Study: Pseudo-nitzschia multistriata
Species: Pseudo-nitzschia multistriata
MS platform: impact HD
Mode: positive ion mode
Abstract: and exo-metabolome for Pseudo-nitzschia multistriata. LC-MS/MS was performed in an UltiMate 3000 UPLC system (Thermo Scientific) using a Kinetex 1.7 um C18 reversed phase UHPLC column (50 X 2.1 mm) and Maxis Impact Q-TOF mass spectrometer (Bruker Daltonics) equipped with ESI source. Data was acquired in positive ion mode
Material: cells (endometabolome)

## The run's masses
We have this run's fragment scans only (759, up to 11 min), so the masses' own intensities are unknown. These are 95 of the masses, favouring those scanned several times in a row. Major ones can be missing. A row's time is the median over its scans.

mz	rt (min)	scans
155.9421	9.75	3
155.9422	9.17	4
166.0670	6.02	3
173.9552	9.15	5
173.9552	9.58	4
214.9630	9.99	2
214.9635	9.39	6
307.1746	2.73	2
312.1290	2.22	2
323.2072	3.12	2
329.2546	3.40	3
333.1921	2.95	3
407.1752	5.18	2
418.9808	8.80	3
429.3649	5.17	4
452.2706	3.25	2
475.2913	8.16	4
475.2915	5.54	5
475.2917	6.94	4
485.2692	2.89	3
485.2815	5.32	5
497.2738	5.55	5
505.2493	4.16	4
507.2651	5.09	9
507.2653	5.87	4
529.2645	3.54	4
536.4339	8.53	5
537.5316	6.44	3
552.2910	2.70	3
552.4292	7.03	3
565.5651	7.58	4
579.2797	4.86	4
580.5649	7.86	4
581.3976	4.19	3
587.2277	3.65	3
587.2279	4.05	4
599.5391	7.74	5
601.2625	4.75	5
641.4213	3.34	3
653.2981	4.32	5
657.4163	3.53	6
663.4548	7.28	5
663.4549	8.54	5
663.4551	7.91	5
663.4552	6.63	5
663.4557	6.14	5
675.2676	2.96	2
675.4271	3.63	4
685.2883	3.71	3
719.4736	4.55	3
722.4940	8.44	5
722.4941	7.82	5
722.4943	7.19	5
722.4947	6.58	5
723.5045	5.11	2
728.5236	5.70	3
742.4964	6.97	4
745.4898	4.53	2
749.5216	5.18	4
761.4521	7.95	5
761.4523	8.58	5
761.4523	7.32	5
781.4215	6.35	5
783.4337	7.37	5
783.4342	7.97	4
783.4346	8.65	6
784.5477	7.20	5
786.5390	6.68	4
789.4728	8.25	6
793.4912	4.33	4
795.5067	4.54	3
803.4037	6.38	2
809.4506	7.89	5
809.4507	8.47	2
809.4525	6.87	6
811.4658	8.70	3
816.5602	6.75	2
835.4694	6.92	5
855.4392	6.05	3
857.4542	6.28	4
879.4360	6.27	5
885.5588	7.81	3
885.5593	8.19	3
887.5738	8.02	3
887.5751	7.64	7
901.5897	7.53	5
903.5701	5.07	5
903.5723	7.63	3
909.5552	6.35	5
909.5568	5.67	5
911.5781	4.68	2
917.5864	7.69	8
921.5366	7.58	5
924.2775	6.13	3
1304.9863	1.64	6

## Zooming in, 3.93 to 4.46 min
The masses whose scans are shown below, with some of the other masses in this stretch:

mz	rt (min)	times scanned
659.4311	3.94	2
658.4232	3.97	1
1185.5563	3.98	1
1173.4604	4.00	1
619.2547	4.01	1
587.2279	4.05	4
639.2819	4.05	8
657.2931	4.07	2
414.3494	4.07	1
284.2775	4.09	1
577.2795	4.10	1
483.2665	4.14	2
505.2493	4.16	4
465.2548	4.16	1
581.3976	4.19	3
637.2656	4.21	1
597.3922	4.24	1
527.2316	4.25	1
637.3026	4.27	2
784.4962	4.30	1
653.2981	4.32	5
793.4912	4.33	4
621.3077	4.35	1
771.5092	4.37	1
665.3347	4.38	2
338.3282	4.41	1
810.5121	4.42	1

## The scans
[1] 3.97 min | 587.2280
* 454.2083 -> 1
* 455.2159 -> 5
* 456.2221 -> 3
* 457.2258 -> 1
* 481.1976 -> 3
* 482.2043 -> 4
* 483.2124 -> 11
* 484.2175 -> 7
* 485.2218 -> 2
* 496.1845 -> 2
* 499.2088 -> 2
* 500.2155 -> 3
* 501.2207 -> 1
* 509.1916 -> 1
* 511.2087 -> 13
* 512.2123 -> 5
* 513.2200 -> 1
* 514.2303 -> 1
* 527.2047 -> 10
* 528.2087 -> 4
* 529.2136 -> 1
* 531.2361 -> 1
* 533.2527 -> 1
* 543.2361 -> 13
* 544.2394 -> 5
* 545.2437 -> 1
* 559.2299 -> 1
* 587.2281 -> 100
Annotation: Formula candidates: C26H39N2O11S+ 0.13. Losses from the precursor: CO2 to 543.2361, C2H4O2 to 527.2047.

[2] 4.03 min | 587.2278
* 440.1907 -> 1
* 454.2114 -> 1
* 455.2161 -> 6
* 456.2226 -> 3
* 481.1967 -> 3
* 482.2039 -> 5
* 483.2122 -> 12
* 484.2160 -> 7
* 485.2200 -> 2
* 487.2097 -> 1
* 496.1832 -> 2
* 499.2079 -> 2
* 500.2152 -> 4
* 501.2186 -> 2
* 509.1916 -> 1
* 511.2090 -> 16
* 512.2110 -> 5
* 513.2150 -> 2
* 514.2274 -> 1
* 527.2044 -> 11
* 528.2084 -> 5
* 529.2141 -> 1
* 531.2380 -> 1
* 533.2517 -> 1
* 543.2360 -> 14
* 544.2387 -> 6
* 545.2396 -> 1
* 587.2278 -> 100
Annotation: Losses from the precursor: CO2 to 543.2360, C2H4O2 to 527.2044.

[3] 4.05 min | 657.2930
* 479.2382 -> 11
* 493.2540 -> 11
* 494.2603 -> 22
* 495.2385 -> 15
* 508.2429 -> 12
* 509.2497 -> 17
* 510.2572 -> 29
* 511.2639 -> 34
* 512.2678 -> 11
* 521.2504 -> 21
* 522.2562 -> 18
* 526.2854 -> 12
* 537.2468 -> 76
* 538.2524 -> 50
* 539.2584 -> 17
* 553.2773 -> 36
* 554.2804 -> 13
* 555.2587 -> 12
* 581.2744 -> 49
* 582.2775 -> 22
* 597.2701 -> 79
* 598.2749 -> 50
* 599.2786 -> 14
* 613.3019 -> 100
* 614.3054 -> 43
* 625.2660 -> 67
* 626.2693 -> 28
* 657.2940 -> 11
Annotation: Ion formula probably C36H41N4O8+. This ion alone may not settle the call. (p = 0.70).
Peak assignments: 479.2382 = C24H35N2O8+ (loss of C12H6N2) | 494.2603 = C35H32N3+ | 495.2385 = C30H31N4O3+ (loss of C6H10O5) | 508.2429 = C28H34N3O6+ (loss of C8H7NO2) | 521.2504 = C29H35N3O6+• | 555.2587 = C32H35N4O5+ (loss of C4H6O3) | 581.2744 = C34H37N4O5+ (loss of C2H4O3) | 597.2701 = C34H37N4O6+ (loss of C2H4O2) | 613.3019 = C35H41N4O6+ (loss of CO2) | 625.2660 = C35H37N4O7+ (loss of CH4O) | 657.2940 = C36H41N4O8+ (precursor)

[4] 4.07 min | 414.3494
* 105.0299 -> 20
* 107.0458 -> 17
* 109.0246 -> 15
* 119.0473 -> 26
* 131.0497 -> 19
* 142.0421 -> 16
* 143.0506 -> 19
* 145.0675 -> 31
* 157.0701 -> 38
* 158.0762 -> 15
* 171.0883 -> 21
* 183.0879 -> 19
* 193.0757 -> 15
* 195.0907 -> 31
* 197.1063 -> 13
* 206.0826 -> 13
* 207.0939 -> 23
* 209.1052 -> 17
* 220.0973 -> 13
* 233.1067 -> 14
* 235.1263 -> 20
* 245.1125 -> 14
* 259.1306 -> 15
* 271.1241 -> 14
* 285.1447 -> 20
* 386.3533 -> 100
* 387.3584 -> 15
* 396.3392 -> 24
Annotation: Losses from the precursor: H2O to 396.3392, CO to 386.3533.

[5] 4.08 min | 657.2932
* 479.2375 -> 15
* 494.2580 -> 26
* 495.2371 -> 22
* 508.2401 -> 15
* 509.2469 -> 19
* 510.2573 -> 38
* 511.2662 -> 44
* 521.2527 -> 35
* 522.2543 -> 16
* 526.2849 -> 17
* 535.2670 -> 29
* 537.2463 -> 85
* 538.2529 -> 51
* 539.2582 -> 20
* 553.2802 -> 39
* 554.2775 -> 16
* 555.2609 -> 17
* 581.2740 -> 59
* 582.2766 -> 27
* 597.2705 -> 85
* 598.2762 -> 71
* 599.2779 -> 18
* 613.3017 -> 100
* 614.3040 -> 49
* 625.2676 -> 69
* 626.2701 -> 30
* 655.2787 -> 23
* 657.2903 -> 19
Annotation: Ion formula probably C36H41N4O8+. This ion alone may not settle the call. (p = 0.65).
Peak assignments: 479.2375 = C24H35N2O8+ (loss of C12H6N2) | 494.2580 = C35H32N3+ | 495.2371 = C29H35O7+ (loss of C7H6N4O) | 508.2401 = C35H30N3O+ | 509.2469 = C35H31N3O+• | 511.2662 = C28H37N3O6+• | 521.2527 = C31H37O7+ (loss of C5H4N4O) | 535.2670 = C30H37N3O6+• | 537.2463 = C29H35N3O7+• | 538.2529 = C29H36N3O7+ (loss of C7H5NO) | 554.2775 = C34H38N2O5+• | 555.2609 = C32H35N4O5+ (loss of C4H6O3) | 581.2740 = C34H37N4O5+ (loss of C2H4O3) | 597.2705 = C34H37N4O6+ (loss of C2H4O2) | 613.3017 = C35H41N4O6+ (loss of CO2) | 625.2676 = C35H37N4O7+ (loss of CH4O) | 657.2903 = C36H41N4O8+ (precursor)

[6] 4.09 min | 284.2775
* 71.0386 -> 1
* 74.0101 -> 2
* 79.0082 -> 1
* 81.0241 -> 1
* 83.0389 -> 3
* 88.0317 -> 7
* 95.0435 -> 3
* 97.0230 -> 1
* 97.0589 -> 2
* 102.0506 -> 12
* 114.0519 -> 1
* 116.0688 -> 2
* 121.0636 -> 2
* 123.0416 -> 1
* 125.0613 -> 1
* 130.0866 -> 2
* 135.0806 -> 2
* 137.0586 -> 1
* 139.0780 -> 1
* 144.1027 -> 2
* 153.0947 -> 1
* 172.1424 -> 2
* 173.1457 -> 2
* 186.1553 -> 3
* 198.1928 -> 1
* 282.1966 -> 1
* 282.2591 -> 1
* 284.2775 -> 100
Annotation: No confident match or formula.

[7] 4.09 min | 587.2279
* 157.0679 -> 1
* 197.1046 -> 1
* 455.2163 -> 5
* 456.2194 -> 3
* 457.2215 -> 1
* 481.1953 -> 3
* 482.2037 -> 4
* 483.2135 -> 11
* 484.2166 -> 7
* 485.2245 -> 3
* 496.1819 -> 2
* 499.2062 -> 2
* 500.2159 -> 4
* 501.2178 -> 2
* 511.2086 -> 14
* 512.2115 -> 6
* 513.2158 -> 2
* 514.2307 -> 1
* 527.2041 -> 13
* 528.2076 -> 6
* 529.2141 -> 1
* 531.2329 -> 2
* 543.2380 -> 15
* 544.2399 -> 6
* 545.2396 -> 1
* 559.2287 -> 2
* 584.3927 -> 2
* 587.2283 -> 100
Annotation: Formula candidates: C26H39N2O11S+ 0.21. Losses from the precursor: CO2 to 543.2380.

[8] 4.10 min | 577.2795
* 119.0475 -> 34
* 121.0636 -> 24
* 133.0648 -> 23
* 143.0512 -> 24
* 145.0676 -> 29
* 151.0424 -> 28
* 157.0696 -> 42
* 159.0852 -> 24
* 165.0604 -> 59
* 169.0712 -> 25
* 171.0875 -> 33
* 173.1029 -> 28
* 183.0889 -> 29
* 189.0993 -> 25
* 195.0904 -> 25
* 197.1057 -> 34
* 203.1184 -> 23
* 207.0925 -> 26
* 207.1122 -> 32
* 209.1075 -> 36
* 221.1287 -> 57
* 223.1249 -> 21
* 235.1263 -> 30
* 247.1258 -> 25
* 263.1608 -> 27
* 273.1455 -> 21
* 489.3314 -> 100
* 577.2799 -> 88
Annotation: Low-mass fragments fit 173.1029 C6H13N4O2+, 171.0875 C6H11N4O2+.

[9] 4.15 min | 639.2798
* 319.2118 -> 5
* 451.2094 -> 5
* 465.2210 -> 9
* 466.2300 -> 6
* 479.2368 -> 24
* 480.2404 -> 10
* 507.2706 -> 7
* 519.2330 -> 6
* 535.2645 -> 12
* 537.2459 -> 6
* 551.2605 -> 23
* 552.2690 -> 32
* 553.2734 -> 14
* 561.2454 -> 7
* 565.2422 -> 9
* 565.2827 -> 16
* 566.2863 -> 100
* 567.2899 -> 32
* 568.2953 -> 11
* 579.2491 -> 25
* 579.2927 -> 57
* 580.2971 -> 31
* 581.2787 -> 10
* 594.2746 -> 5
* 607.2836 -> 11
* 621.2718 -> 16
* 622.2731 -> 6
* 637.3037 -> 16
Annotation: Ion formula probably C36H39N4O7+. This scan alone may not settle the call.

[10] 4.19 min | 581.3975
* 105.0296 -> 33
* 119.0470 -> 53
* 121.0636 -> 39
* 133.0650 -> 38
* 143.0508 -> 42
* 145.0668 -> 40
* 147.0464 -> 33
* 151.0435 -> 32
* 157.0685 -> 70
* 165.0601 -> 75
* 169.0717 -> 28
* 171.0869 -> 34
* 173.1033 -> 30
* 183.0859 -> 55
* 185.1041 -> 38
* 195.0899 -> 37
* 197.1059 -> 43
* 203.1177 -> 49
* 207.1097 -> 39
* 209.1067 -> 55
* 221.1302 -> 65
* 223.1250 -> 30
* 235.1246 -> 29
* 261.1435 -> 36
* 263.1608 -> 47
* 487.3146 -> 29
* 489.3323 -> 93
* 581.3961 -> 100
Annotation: Low-mass fragments fit 173.1033 C6H13N4O2+, 169.0717 C6H9N4O2+.

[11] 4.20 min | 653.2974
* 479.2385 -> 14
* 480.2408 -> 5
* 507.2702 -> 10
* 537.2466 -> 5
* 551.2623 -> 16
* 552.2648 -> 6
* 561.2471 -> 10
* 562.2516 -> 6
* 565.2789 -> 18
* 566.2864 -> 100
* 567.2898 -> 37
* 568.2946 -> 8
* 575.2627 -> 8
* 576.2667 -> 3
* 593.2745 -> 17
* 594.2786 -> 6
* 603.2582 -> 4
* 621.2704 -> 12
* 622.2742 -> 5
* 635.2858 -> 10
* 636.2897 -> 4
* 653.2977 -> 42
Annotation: Likely formula C37H40N4O7 ([M+H]+, ion C37H41N4O7+).

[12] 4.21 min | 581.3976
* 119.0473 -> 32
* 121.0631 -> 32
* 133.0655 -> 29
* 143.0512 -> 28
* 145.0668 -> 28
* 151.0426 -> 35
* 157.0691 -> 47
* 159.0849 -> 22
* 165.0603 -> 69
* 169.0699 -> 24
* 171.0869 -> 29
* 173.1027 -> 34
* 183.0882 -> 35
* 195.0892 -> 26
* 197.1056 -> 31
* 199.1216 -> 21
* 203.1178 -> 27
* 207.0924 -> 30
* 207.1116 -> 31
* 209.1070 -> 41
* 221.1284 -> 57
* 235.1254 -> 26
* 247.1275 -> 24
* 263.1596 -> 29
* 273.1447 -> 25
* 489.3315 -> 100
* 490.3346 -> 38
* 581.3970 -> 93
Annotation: Low-mass fragments fit 173.1027 C6H13N4O2+.

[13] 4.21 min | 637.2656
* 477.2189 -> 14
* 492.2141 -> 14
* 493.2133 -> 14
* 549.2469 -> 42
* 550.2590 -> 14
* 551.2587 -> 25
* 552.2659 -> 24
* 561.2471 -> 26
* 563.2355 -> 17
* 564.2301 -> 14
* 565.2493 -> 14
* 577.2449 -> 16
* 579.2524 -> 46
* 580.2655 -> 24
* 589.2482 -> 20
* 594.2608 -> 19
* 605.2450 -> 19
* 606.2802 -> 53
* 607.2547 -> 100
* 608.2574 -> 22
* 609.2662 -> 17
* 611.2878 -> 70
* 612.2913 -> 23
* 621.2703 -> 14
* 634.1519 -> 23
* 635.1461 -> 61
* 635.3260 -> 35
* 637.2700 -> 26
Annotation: Ion formula probably C36H37N4O7+. This scan alone may not settle the call.

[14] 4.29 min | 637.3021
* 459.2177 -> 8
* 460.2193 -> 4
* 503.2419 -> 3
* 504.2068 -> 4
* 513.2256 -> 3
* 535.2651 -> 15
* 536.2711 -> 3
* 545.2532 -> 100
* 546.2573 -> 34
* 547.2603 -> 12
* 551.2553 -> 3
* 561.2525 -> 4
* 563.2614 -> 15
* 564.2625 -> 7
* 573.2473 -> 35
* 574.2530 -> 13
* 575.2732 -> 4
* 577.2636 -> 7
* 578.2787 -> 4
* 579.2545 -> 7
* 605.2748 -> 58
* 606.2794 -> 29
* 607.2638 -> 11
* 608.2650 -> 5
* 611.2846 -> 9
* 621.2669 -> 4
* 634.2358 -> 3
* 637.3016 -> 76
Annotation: Likely formula C37H40N4O6 ([M+H]+, ion C37H41N4O6+).

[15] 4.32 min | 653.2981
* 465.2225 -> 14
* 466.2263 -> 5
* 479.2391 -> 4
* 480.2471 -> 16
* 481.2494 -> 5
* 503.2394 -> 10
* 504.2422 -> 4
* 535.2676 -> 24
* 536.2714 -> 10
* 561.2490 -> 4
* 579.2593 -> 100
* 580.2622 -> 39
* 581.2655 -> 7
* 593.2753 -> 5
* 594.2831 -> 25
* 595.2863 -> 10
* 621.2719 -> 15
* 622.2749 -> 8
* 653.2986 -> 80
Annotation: Likely formula C37H40N4O7 ([M+H]+, ion C37H41N4O7+). (p = 0.78).
Peak assignments: 465.2225 = C35H29O+ | 579.2593 = C34H35N4O5+ (loss of C3H6O2) | 593.2753 = C35H37N4O5+ (loss of C2H4O2) | 621.2719 = C36H37N4O6+ (loss of CH4O) | 653.2986 = C37H41N4O7+ (precursor)
Ranked candidates for C37H40N4O7 [M+H]+: C=Cc1c2[nH]c(c1C)C=C1N=C(C(=C(O)C(=O)OC)C3=NC(=CC4=NC(=C2)C(C)=C4CC)C(C)=C3C(=O)OC)C(CCC(=O)OC)C1C, p=13% | something else, p=87%

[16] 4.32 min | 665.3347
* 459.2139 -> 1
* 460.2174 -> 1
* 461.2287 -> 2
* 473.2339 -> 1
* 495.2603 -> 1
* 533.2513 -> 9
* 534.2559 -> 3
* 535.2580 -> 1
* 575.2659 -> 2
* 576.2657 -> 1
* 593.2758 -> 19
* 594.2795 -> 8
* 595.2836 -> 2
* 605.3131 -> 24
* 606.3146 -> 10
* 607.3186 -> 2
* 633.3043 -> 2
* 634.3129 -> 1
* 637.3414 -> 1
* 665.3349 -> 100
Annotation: Ion formula probably C39H45N4O6+. (p = 0.54).
Peak assignments: 495.2603 = C27H35N4O5+ (loss of C12H10O) | 533.2513 = C30H35N3O6+• | 575.2659 = C35H35N4O4+ (loss of C4H10O2) | 576.2657 = C39H34N3O2+ | 593.2758 = C35H37N4O5+ (loss of C4H8O) | 605.3131 = C37H41N4O4+ (loss of C2H4O2) | 665.3349 = C39H45N4O6+ (precursor)
Ranked candidates for C39H44N4O6 [M+H]+: CC=CCOC(=O)CCC1C2=C3c4[nH]c(c(C)c4C(=O)C3C(=O)OC)C=c3[nH]c(c(C=O)c3CC)=Cc3[nH]c(c(C)c3CC)C=C(N2)C1C, p=14% | C=CC1=C2C=c3[nH]c(c(CC)c3C)=Cc3[nH]c4c(c3C)C(=O)C(C(=O)OC)C4=C3NC(=CC(=C1C)[NH+]2[O-])C(C)C3CCC(=O)OCC=CC, p=7% | C=Cc1c2[nH]c(c1C)C=C1NC(=C3C4=C(C(=O)C3C(=O)OC)C(C)=C(C=c3[nH]c(c(C)c3CC)=C2)[NH+]4[O-])C(CCC(=O)OCC=CC)C1C, p=6% | C=Cc1c2[nH]c(c1C)C=C1C(C)C(CCC(=O)OCC=CC)C(=C3c4[nH]c(c(C)c4C(=O)C3C(=O)OC)C=c3[nH]c(c(C)c3CC)=C2)[NH+]1[O-], p=4% | something else, p=69%

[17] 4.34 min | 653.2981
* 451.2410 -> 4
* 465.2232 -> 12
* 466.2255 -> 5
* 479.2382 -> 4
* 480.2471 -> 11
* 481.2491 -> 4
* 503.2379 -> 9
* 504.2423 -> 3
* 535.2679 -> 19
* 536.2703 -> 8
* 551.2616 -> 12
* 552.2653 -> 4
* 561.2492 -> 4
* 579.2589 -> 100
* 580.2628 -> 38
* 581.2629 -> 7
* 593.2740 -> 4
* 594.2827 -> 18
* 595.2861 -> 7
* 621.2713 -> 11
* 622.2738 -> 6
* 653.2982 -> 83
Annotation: Likely formula C37H40N4O7 ([M+H]+, ion C37H41N4O7+). (p = 0.78).
Peak assignments: 551.2616 = C30H37N3O7+• | 579.2589 = C34H35N4O5+ (loss of C3H6O2) | 593.2740 = C35H37N4O5+ (loss of C2H4O2) | 594.2827 = C35H38N4O5+• | 621.2713 = C36H37N4O6+ (loss of CH4O) | 653.2982 = C37H41N4O7+ (precursor)
Ranked candidates for C37H40N4O7 [M+H]+: C=Cc1c2[nH]c(c1C)C=C1N=C(C(=C(O)C(=O)OC)C3=NC(=CC4=NC(=C2)C(C)=C4CC)C(C)=C3C(=O)OC)C(CCC(=O)OC)C1C, p=13% | something else, p=87%

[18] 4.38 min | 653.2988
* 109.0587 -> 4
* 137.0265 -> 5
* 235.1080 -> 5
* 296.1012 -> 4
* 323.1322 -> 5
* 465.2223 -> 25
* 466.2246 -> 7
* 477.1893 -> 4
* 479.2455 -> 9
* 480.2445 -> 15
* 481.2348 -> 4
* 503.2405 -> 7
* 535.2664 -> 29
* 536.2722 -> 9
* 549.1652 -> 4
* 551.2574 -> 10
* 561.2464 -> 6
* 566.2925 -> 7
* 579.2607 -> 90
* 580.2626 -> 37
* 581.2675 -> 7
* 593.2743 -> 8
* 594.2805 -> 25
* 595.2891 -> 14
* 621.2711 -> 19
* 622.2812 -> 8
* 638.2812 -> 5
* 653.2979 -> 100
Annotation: Likely formula C37H40N4O7 ([M+H]+, ion C37H41N4O7+). (p = 0.75).
Peak assignments: 235.1080 = C12H15N2O3+ | 465.2223 = C35H29O+ | 480.2445 = C34H30N3+ | 481.2348 = C27H33N2O6+ (loss of C10H8N2O) | 535.2664 = C30H37N3O6+• | 579.2607 = C34H35N4O5+ (loss of C3H6O2) | 593.2743 = C35H37N4O5+ (loss of C2H4O2) | 621.2711 = C36H37N4O6+ (loss of CH4O) | 653.2979 = C37H41N4O7+ (precursor)
Ranked candidates for C37H40N4O7 [M+H]+: C=Cc1c2[nH]c(c1C)C=C1N=C(C(=C(O)C(=O)OC)C3=NC(=CC4=NC(=C2)C(C)=C4CC)C(C)=C3C(=O)OC)C(CCC(=O)OC)C1C, p=12% | something else, p=88%

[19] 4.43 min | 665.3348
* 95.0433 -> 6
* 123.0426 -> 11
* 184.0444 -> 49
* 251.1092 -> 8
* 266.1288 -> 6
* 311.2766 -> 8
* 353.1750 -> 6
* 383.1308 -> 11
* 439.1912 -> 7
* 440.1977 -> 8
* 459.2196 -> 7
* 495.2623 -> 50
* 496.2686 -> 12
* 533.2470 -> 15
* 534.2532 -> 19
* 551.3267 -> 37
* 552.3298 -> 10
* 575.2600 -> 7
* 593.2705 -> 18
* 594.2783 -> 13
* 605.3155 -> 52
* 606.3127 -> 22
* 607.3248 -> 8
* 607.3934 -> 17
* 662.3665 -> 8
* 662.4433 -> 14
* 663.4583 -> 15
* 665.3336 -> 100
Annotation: Ion formula probably C39H45N4O6+. (p = 0.59).
Peak assignments: 123.0426 = C5H5N3O+• | 266.1288 = C16H16N3O+ | 383.1308 = C28H17NO+• | 439.1912 = C29H27O4+ | 440.1977 = C27H26N3O3+ | 459.2196 = C32H29NO2+• | 495.2623 = C29H37NO6+• | 533.2470 = C37H31N3O+• | 534.2532 = C37H32N3O+ | 551.3267 = C36H43N2O3+ (loss of C3H2N2O3) | 665.3336 = C39H45N4O6+ (precursor)

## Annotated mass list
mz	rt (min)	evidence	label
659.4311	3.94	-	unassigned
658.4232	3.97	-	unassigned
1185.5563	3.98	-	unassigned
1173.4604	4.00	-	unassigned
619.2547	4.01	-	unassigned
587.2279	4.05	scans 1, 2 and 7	unassigned
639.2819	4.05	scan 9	tentatively C36H39N4O7+
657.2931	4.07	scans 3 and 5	tentatively C36H41N4O8+
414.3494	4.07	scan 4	unassigned
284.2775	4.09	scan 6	unassigned
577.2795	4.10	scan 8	unassigned
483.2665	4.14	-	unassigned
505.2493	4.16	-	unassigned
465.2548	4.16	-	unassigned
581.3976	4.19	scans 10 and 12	unassigned
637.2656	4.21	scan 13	tentatively C36H37N4O7+
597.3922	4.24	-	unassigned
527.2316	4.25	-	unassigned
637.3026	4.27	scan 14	probably C37H40N4O6 [M+H]+
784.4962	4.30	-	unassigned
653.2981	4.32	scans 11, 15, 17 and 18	probably C37H40N4O7 [M+H]+
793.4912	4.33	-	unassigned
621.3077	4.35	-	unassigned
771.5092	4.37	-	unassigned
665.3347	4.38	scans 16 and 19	tentatively C39H45N4O6+
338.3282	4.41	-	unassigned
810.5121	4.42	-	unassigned